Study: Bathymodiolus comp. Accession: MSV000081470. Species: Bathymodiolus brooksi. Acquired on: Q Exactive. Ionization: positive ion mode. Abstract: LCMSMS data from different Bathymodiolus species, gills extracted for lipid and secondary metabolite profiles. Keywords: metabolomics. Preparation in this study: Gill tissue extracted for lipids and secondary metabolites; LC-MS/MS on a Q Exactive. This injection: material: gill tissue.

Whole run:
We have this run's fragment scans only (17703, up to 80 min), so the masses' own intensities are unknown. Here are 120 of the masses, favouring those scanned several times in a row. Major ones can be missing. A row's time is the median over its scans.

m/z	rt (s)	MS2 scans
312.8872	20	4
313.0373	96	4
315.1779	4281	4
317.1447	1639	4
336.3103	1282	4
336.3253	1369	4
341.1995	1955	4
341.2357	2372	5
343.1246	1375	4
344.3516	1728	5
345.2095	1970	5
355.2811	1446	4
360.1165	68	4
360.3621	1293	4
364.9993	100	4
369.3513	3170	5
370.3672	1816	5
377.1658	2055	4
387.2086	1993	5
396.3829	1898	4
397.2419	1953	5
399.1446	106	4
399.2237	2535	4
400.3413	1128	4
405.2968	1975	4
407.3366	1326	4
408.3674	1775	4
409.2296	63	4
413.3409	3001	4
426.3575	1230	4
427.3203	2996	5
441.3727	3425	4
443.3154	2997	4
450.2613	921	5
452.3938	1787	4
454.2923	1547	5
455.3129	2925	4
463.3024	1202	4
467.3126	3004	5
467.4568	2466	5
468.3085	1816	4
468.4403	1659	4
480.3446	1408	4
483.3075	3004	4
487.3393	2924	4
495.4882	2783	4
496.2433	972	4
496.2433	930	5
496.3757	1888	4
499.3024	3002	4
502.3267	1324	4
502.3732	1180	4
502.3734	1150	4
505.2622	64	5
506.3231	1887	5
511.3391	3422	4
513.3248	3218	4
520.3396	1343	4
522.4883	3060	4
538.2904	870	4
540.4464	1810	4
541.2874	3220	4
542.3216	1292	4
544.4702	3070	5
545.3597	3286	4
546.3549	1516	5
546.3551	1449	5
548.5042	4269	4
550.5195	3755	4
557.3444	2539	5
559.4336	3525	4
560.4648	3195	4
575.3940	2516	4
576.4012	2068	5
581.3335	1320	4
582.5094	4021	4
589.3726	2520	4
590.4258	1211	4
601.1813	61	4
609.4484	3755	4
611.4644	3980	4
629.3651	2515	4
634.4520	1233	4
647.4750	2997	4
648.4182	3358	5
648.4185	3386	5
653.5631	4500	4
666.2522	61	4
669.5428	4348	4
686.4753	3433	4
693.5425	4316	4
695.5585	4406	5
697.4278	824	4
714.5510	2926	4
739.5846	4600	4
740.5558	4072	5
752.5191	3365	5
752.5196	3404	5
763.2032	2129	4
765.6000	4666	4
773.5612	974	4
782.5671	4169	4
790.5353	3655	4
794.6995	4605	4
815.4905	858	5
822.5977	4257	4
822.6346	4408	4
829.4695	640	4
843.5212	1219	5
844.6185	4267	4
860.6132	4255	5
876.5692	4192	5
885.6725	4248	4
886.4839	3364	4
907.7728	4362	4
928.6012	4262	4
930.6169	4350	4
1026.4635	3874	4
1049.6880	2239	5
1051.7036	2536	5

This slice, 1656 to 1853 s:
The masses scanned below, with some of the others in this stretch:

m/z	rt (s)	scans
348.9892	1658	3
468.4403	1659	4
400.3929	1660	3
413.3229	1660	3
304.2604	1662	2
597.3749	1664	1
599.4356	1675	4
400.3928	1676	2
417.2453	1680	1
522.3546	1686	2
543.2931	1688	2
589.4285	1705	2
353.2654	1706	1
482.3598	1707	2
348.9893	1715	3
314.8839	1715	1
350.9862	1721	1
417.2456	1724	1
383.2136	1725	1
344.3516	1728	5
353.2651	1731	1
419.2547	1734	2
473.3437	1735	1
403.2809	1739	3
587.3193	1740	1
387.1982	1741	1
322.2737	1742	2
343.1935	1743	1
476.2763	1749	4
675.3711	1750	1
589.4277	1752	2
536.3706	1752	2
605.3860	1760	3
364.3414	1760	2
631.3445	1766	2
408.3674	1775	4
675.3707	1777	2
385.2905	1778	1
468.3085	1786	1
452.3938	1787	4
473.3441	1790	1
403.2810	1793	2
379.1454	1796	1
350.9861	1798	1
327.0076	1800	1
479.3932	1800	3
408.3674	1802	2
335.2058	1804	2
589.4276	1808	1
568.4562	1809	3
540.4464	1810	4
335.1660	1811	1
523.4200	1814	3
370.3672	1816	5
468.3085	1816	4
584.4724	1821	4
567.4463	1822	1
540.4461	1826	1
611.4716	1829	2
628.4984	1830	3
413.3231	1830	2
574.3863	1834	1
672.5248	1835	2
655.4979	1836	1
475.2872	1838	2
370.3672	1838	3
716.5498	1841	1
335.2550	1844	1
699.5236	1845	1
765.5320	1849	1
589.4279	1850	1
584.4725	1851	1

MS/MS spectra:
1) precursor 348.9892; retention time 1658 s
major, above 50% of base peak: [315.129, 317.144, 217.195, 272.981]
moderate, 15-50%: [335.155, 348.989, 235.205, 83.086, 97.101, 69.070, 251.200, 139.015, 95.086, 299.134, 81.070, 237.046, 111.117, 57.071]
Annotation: Best ion formula, uncertain: C9H18Cl3NaO4P+. Much of the strong signal is not assigned to this ion.

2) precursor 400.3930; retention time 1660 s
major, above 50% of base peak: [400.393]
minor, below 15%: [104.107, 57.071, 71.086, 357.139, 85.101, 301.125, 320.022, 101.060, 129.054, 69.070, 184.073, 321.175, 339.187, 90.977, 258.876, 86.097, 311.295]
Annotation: Low-mass fragments fit 104.107 C5H14NO+, 101.060 C5H9O2+, 86.097 C5H12N+, 85.101 C6H13+, 71.086 C5H11+, 69.070 C5H9+. Possible markers: 104.107 (choline).

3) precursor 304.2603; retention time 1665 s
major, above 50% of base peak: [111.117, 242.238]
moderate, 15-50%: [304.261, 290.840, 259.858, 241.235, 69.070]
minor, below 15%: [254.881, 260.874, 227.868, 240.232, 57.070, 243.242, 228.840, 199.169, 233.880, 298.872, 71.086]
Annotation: Low-mass fragments fit 111.117 C8H15+, 71.086 C5H11+, 69.070 C5H9+, 57.070 C4H9+.

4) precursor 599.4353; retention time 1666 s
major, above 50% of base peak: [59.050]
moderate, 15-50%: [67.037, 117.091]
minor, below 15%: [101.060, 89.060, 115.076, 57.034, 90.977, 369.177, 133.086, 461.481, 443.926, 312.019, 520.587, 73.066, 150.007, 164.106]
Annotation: [M+H]+ of C30H62O11; a weak lead is CC(O)COC(C)COC(C)COC(C)COC(C)COCC(C)OCC(C)OCC(C)OCC(C)OCC(C)O or something close to it. Class: Organooxygen compounds.
Peak formulas, by exact mass:
57.034 C3H5O+
59.050 C3H7O+
89.060 C4H9O2+
101.060 C5H9O2+
115.076 C6H11O2+
117.091 C6H13O2+

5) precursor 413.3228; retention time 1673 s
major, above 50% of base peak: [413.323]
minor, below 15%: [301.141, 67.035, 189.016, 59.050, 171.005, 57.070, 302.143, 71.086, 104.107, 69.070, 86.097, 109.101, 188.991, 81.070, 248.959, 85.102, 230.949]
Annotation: Best ion formula, uncertain: C22H46NaO5+. This ion alone may not settle the call.

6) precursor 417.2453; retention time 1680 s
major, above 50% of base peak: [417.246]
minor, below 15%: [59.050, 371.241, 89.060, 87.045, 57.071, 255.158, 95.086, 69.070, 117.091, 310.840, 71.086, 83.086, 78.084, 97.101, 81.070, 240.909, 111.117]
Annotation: Neutral losses: CH2O2 to 371.241. Low-mass fragments fit 111.117 C8H15+, 97.101 C7H13+, 95.086 C7H11+, 89.060 C4H9O2+, 87.045 C4H7O2+, 83.086 C6H11+, 81.070 C6H9+, 71.086 C5H11+, 69.070 C5H9+, 57.071 C4H9+. Possible markers: 89.060 (polyethylene glycol unit).

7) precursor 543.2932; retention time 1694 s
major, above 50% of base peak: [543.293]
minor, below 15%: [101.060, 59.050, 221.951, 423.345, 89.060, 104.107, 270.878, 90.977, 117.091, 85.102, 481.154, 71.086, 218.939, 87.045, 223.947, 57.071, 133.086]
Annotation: Low-mass fragments fit 117.091 C6H13O2+, 104.107 C5H14NO+, 101.060 C5H9O2+, 89.060 C4H9O2+, 87.045 C4H7O2+, 85.102 C6H13+, 71.086 C5H11+. Possible markers: 89.060 (polyethylene glycol unit).

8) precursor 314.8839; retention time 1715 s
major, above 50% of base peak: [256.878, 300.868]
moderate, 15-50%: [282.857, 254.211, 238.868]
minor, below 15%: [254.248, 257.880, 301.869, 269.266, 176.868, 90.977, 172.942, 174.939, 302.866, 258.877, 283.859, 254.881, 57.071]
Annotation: Reads as inorganic or metal-containing ion.

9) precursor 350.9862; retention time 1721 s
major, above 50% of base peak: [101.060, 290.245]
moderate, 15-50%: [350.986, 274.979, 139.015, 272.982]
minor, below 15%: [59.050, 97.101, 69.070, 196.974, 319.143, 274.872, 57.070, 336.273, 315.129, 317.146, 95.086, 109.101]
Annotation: Low-mass fragments fit 101.060 C5H9O2+, 97.101 C7H13+, 69.070 C5H9+, 59.050 C3H7O+, 57.070 C4H9+.

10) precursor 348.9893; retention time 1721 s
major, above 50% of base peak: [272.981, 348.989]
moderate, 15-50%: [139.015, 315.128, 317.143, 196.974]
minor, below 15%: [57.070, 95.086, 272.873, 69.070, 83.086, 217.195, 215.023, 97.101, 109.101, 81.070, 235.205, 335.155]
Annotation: Best ion formula, uncertain: C9H18Cl3NaO4P+.

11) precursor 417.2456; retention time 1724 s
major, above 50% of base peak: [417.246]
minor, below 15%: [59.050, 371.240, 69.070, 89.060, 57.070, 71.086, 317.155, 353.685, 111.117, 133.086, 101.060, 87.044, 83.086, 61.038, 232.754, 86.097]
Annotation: Neutral losses: CH2O2 to 371.240. Low-mass fragments fit 133.086 C6H13O3+, 111.117 C8H15+, 101.060 C5H9O2+, 89.060 C4H9O2+, 87.044 C4H7O2+, 86.097 C5H12N+, 83.086 C6H11+, 71.086 C5H11+, 69.070 C5H9+, 59.050 C3H7O+, 57.070 C4H9+. Possible markers: 89.060 (polyethylene glycol unit).

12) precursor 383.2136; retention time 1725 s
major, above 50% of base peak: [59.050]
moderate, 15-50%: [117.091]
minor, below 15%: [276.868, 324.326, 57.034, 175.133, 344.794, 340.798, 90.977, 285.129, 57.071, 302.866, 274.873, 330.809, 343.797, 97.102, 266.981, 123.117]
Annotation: Low-mass fragments fit 117.091 C6H13O2+, 59.050 C3H7O+, 57.034 C3H5O+.

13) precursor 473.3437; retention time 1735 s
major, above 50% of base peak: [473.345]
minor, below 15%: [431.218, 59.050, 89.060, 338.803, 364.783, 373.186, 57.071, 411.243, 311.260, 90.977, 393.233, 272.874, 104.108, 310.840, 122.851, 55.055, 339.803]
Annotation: Low-mass fragments fit 104.108 C5H14NO+, 89.060 C4H9O2+, 59.050 C3H7O+, 57.071 C4H9+, 55.055 C4H7+. Possible markers: 104.108 (choline), 89.060 (polyethylene glycol unit).

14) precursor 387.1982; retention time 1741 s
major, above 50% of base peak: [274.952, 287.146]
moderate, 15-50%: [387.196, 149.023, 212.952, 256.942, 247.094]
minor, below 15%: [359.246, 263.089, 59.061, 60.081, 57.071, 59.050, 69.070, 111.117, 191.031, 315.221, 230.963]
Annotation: Low-mass fragments fit 111.117 C8H15+, 69.070 C5H9+, 60.081 C3H10N+, 59.061 C2H7N2+, 59.050 C3H7O+, 57.071 C4H9+.

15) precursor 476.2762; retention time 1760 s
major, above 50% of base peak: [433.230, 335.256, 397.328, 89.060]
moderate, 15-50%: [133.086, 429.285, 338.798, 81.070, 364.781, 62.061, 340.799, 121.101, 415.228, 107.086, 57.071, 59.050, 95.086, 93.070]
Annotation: Best ion formula, uncertain: C21H44NNaO7P+. This ion alone may not settle the call.
Peak formulas, by exact mass:
57.071 C4H9+
59.050 C3H7O+
62.061 C2H8NO+
81.070 C6H9+
89.060 C4H9O2+
93.070 C7H9+
95.086 C7H11+
107.086 C8H11+
121.101 C9H13+
133.086 C6H13O3+
335.256 C19H36NaO3+

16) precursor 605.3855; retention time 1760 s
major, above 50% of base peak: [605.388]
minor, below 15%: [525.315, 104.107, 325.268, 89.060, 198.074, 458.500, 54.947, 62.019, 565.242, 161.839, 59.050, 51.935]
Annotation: Low-mass fragments fit 104.107 C5H14NO+, 89.060 C4H9O2+, 59.050 C3H7O+. Possible markers: 104.107 (choline), 89.060 (polyethylene glycol unit).

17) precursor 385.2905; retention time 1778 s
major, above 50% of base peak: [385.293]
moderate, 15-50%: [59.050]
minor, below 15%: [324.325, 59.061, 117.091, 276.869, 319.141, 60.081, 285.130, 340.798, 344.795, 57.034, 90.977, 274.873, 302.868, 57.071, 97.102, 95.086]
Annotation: Low-mass fragments fit 117.091 C6H13O2+, 60.081 C3H10N+, 59.061 C2H7N2+, 59.050 C3H7O+, 57.034 C3H5O+.

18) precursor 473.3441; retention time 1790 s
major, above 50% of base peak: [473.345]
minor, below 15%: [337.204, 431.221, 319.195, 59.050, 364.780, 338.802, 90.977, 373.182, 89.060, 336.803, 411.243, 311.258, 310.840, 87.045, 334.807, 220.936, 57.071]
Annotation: Low-mass fragments fit 89.060 C4H9O2+, 87.045 C4H7O2+, 59.050 C3H7O+, 57.071 C4H9+. Possible markers: 89.060 (polyethylene glycol unit).

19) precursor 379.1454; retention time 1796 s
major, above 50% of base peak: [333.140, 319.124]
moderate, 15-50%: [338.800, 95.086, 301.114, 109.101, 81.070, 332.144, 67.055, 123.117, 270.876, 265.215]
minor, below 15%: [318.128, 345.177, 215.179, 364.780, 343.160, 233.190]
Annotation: Neutral losses: CH2O2 to 333.140, C2H4O2 to 319.124. Low-mass fragments fit 123.117 C9H15+, 109.101 C8H13+, 95.086 C7H11+, 81.070 C6H9+, 67.055 C5H7+.

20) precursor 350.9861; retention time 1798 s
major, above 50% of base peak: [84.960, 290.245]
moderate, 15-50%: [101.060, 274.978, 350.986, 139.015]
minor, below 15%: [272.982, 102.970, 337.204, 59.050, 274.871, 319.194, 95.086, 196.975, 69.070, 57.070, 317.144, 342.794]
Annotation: Low-mass fragments fit 101.060 C5H9O2+, 59.050 C3H7O+.

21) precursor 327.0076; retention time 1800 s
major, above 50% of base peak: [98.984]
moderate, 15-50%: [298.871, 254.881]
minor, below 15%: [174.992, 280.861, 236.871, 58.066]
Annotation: Best ion formula, uncertain: C9H19Cl3O4P+.
Structure candidates for C9H18Cl3O4P [M+H]+, most likely first:
Tris(1-chloro-2-propyl)phosphate, CC(CCl)OP(=O)(OC(C)CCl)OC(C)CCl: 0.22
other: 0.78

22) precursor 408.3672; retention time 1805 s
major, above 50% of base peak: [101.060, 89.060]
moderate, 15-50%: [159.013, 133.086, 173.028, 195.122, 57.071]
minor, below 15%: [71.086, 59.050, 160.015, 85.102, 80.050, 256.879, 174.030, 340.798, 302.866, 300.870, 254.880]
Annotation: Likely formula C22H46O5 ([M+NH4]+, ion C22H50NO5+).
Peak formulas, by exact mass:
57.071 C4H9+
59.050 C3H7O+
71.086 C5H11+
85.102 C6H13+
101.060 C5H9O2+
Structure candidates for C22H46O5 [M+NH4]+, most likely first:
2-[2-[2-(2-tetradecoxyethoxy)ethoxy]ethoxy]ethanol, CCCCCCCCCCCCCCOCCOCCOCCOCCO: 0.45
other: 0.55

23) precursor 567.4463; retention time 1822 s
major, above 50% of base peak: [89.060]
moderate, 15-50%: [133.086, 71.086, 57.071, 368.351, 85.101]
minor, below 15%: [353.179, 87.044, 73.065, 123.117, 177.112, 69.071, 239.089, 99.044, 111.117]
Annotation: [M+H]+ of C30H62O9; a weak lead is CCCCCCCCCCCCCCOCCOCCOCCOCCOCCOCCOCCOCCO or something close to it.
Peak formulas, by exact mass:
57.071 C4H9+
71.086 C5H11+
73.065 C4H9O+
85.101 C6H13+
87.044 C4H7O2+
89.060 C4H9O2+
123.117 C9H15+
133.086 C6H13O3+

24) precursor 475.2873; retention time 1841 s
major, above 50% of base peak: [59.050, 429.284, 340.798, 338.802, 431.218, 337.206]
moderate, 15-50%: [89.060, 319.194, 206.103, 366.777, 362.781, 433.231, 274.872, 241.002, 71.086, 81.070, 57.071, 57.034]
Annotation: Neutral losses: CH2O2 to 429.284. Low-mass fragments fit 89.060 C4H9O2+, 81.070 C6H9+, 59.050 C3H7O+, 57.034 C3H5O+. Possible markers: 89.060 (polyethylene glycol unit).

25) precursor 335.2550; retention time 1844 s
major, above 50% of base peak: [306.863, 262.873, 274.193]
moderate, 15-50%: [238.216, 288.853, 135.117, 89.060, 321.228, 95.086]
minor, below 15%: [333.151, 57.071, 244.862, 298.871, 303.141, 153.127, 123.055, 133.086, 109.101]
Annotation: Low-mass fragments fit 123.055 C6H7N2O+, 109.101 C8H13+, 95.086 C7H11+, 89.060 C4H9O2+. Possible markers: 89.060 (polyethylene glycol unit).

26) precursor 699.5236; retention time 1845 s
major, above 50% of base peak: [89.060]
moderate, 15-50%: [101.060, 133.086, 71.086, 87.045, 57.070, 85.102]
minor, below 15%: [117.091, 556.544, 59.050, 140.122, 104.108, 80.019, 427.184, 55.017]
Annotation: [M+H]+ of C36H74O12; a weak lead is CCCCCCCCCCCCCCOCCOCCOCCOCCOCCOCCOCCOCCOCCOCCOCCO or something close to it.
Peak formulas, by exact mass:
57.070 C4H9+
59.050 C3H7O+
71.086 C5H11+
85.102 C6H13+
87.045 C4H7O2+
89.060 C4H9O2+
101.060 C5H9O2+
117.091 C6H13O2+
133.086 C6H13O3+

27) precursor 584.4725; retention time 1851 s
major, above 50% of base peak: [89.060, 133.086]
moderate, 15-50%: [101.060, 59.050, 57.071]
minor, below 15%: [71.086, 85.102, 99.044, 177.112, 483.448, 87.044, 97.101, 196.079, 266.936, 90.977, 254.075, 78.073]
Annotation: [M+NH4]+ of C30H62O9; a weak lead is CCCCCCCCCCCCCCOCCOCCOCCOCCOCCOCCOCCOCCO or something close to it. Class: Organooxygen compounds.
Peak formulas, by exact mass:
57.071 C4H9+
59.050 C3H7O+
71.086 C5H11+
85.102 C6H13+
87.044 C4H7O2+
89.060 C4H9O2+
97.101 C7H13+
99.044 C5H7O2+
101.060 C5H9O2+
133.086 C6H13O3+
Structure candidates for C30H62O9 [M+NH4]+, most likely first:
CCCCCCCCCCCCCCOCCOCCOCCOCCOCCOCCOCCOCCO: 0.35
CCCCCCCCCCCCOCC(C)OCC(C)OCCOCCOCCOCCOCCOCCO: 0.08
other: 0.57

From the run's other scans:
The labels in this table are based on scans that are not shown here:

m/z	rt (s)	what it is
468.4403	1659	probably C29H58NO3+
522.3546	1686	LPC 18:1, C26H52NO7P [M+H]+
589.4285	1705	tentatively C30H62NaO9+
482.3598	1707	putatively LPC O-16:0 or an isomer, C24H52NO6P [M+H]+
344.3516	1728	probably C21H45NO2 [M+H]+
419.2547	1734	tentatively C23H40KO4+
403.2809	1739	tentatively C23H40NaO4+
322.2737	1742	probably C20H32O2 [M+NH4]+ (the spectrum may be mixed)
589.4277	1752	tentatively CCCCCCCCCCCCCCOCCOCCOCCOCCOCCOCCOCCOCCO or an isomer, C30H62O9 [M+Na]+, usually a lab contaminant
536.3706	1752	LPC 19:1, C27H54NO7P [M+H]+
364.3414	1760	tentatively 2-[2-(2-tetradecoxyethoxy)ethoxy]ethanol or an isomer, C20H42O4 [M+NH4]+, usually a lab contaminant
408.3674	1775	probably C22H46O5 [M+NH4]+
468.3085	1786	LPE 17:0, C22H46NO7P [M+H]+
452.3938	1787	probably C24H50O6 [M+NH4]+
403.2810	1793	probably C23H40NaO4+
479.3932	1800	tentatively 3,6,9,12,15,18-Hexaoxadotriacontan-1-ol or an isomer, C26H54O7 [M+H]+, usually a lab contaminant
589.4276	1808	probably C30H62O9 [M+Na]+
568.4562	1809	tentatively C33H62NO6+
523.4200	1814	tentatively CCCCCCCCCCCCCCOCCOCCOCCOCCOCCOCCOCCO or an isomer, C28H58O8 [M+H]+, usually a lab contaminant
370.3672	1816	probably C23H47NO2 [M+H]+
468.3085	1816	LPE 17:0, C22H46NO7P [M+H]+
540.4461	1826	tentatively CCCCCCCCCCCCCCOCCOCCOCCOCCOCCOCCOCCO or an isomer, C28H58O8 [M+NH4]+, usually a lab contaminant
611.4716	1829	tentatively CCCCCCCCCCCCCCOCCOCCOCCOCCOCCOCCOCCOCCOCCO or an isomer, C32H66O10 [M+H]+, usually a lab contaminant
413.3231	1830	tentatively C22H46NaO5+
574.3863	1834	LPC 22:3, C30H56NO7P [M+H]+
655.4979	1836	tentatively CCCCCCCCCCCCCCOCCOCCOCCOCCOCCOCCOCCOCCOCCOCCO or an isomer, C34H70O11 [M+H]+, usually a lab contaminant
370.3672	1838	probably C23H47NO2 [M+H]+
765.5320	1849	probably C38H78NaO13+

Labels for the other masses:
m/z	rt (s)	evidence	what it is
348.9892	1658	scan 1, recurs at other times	tentatively C9H18Cl3NaO4P+ (the spectrum may be mixed) (perhaps background, or a peak's tail)
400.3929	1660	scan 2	unlabelled
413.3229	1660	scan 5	tentatively C22H46NaO5+
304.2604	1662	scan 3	unlabelled
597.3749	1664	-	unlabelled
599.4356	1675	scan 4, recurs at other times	tentatively CC(O)COC(C)COC(C)COC(C)COC(C)COCC(C)OCC(C)OCC(C)OCC(C)OCC(C)O or an isomer, C30H62O11 [M+H]+, usually a lab contaminant (perhaps background, or a peak's tail)
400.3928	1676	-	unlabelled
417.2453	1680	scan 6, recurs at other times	unlabelled (perhaps background, or a peak's tail)
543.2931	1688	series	probably a PEG-type polymer or detergent, in a series with steps of C2H4O
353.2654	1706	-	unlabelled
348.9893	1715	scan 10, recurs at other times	tentatively C9H18Cl3NaO4P+ (perhaps background, or a peak's tail)
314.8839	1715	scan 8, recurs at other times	probably an inorganic or metal-containing ion (perhaps background, or a peak's tail)
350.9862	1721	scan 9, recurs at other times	unlabelled (perhaps background, or a peak's tail)
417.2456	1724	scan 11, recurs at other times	unlabelled (perhaps background, or a peak's tail)
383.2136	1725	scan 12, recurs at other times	unlabelled (perhaps background, or a peak's tail)
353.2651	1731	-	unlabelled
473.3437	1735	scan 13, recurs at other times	unlabelled (perhaps background, or a peak's tail)
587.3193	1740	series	probably a PEG-type polymer or detergent, in a series with steps of C2H4O
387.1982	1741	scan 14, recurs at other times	unlabelled (perhaps background, or a peak's tail)
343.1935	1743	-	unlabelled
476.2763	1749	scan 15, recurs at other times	tentatively C21H44NNaO7P+ (perhaps background, or a peak's tail)
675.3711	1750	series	probably a PEG-type polymer or detergent, in a series with steps of C2H4O
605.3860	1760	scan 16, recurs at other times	unlabelled (perhaps background, or a peak's tail)
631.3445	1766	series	probably a PEG-type polymer or detergent, in a series with steps of C2H4O
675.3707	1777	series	probably a PEG-type polymer or detergent, in a series with steps of C2H4O
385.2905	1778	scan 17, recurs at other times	unlabelled (perhaps background, or a peak's tail)
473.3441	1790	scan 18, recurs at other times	unlabelled (perhaps background, or a peak's tail)
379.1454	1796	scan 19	unlabelled
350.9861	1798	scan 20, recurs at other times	unlabelled (perhaps background, or a peak's tail)
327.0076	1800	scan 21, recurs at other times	tentatively C9H19Cl3O4P+ (perhaps background, or a peak's tail)
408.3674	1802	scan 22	probably C22H46O5 [M+NH4]+
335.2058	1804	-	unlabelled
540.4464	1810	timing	probably [M+NH4]+ of the molecule that gives 523.4200 (tentatively CCCCCCCCCCCCCCOCCOCCOCCOCCOCCOCCOCCO or an isomer), usually a lab contaminant
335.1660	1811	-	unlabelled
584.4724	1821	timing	probably [M+NH4]+ of the molecule that gives 567.4463 (tentatively CCCCCCCCCCCCCCOCCOCCOCCOCCOCCOCCOCCOCCO or an isomer), usually a lab contaminant
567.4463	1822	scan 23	tentatively CCCCCCCCCCCCCCOCCOCCOCCOCCOCCOCCOCCOCCO or an isomer, C30H62O9 [M+H]+, usually a lab contaminant
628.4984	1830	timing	probably [M+NH4]+ of the molecule that gives 611.4716 (tentatively CCCCCCCCCCCCCCOCCOCCOCCOCCOCCOCCOCCOCCOCCO or an isomer), usually a lab contaminant
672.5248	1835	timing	probably [M+NH4]+ of the molecule that gives 655.4979 (C34H70O11), usually a lab contaminant
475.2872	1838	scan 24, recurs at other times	unlabelled (perhaps background, or a peak's tail)
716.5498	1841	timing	probably [M+NH4]+ of the molecule that gives 699.5236 (C36H74O12), usually a lab contaminant
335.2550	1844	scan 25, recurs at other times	unlabelled (perhaps background, or a peak's tail)
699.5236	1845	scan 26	tentatively CCCCCCCCCCCCCCOCCOCCOCCOCCOCCOCCOCCOCCOCCOCCOCCO or an isomer, C36H74O12 [M+H]+, usually a lab contaminant
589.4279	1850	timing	probably [M+Na]+ of the molecule that gives 584.4725 (tentatively CCCCCCCCCCCCCCOCCOCCOCCOCCOCCOCCOCCOCCO or an isomer), usually a lab contaminant
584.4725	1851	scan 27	tentatively CCCCCCCCCCCCCCOCCOCCOCCOCCOCCOCCOCCOCCO or an isomer, C30H62O9 [M+NH4]+, usually a lab contaminant

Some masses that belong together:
- At 1814 s, 2 masses probably come from one molecule, tentatively CCCCCCCCCCCCCCOCCOCCOCCOCCOCCOCCOCCO or an isomer (C28H58O8), usually a lab contaminant: 523.4200 [M+H]+ and 540.4464 [M+NH4]+.
- At 1822 s, 2 masses probably come from one molecule, tentatively CCCCCCCCCCCCCCOCCOCCOCCOCCOCCOCCOCCOCCO or an isomer (C30H62O9), usually a lab contaminant: 567.4463 [M+H]+ and 584.4724 [M+NH4]+.
- At 1829 s, 2 masses probably come from one molecule, tentatively CCCCCCCCCCCCCCOCCOCCOCCOCCOCCOCCOCCOCCOCCO or an isomer (C32H66O10), usually a lab contaminant: 611.4716 [M+H]+ and 628.4984 [M+NH4]+.
- At 1836 s, 2 masses probably come from one molecule, tentatively CCCCCCCCCCCCCCOCCOCCOCCOCCOCCOCCOCCOCCOCCOCCO or an isomer (C34H70O11), usually a lab contaminant: 655.4979 [M+H]+ and 672.5248 [M+NH4]+.
- At 1845 s, 2 masses probably come from one molecule, tentatively CCCCCCCCCCCCCCOCCOCCOCCOCCOCCOCCOCCOCCOCCOCCOCCO or an isomer (C36H74O12), usually a lab contaminant: 699.5236 [M+H]+ and 716.5498 [M+NH4]+.
- At 1851 s, 2 masses probably come from one molecule, tentatively CCCCCCCCCCCCCCOCCOCCOCCOCCOCCOCCOCCOCCO or an isomer (C30H62O9), usually a lab contaminant: 584.4725 [M+NH4]+ and 589.4279 [M+Na]+.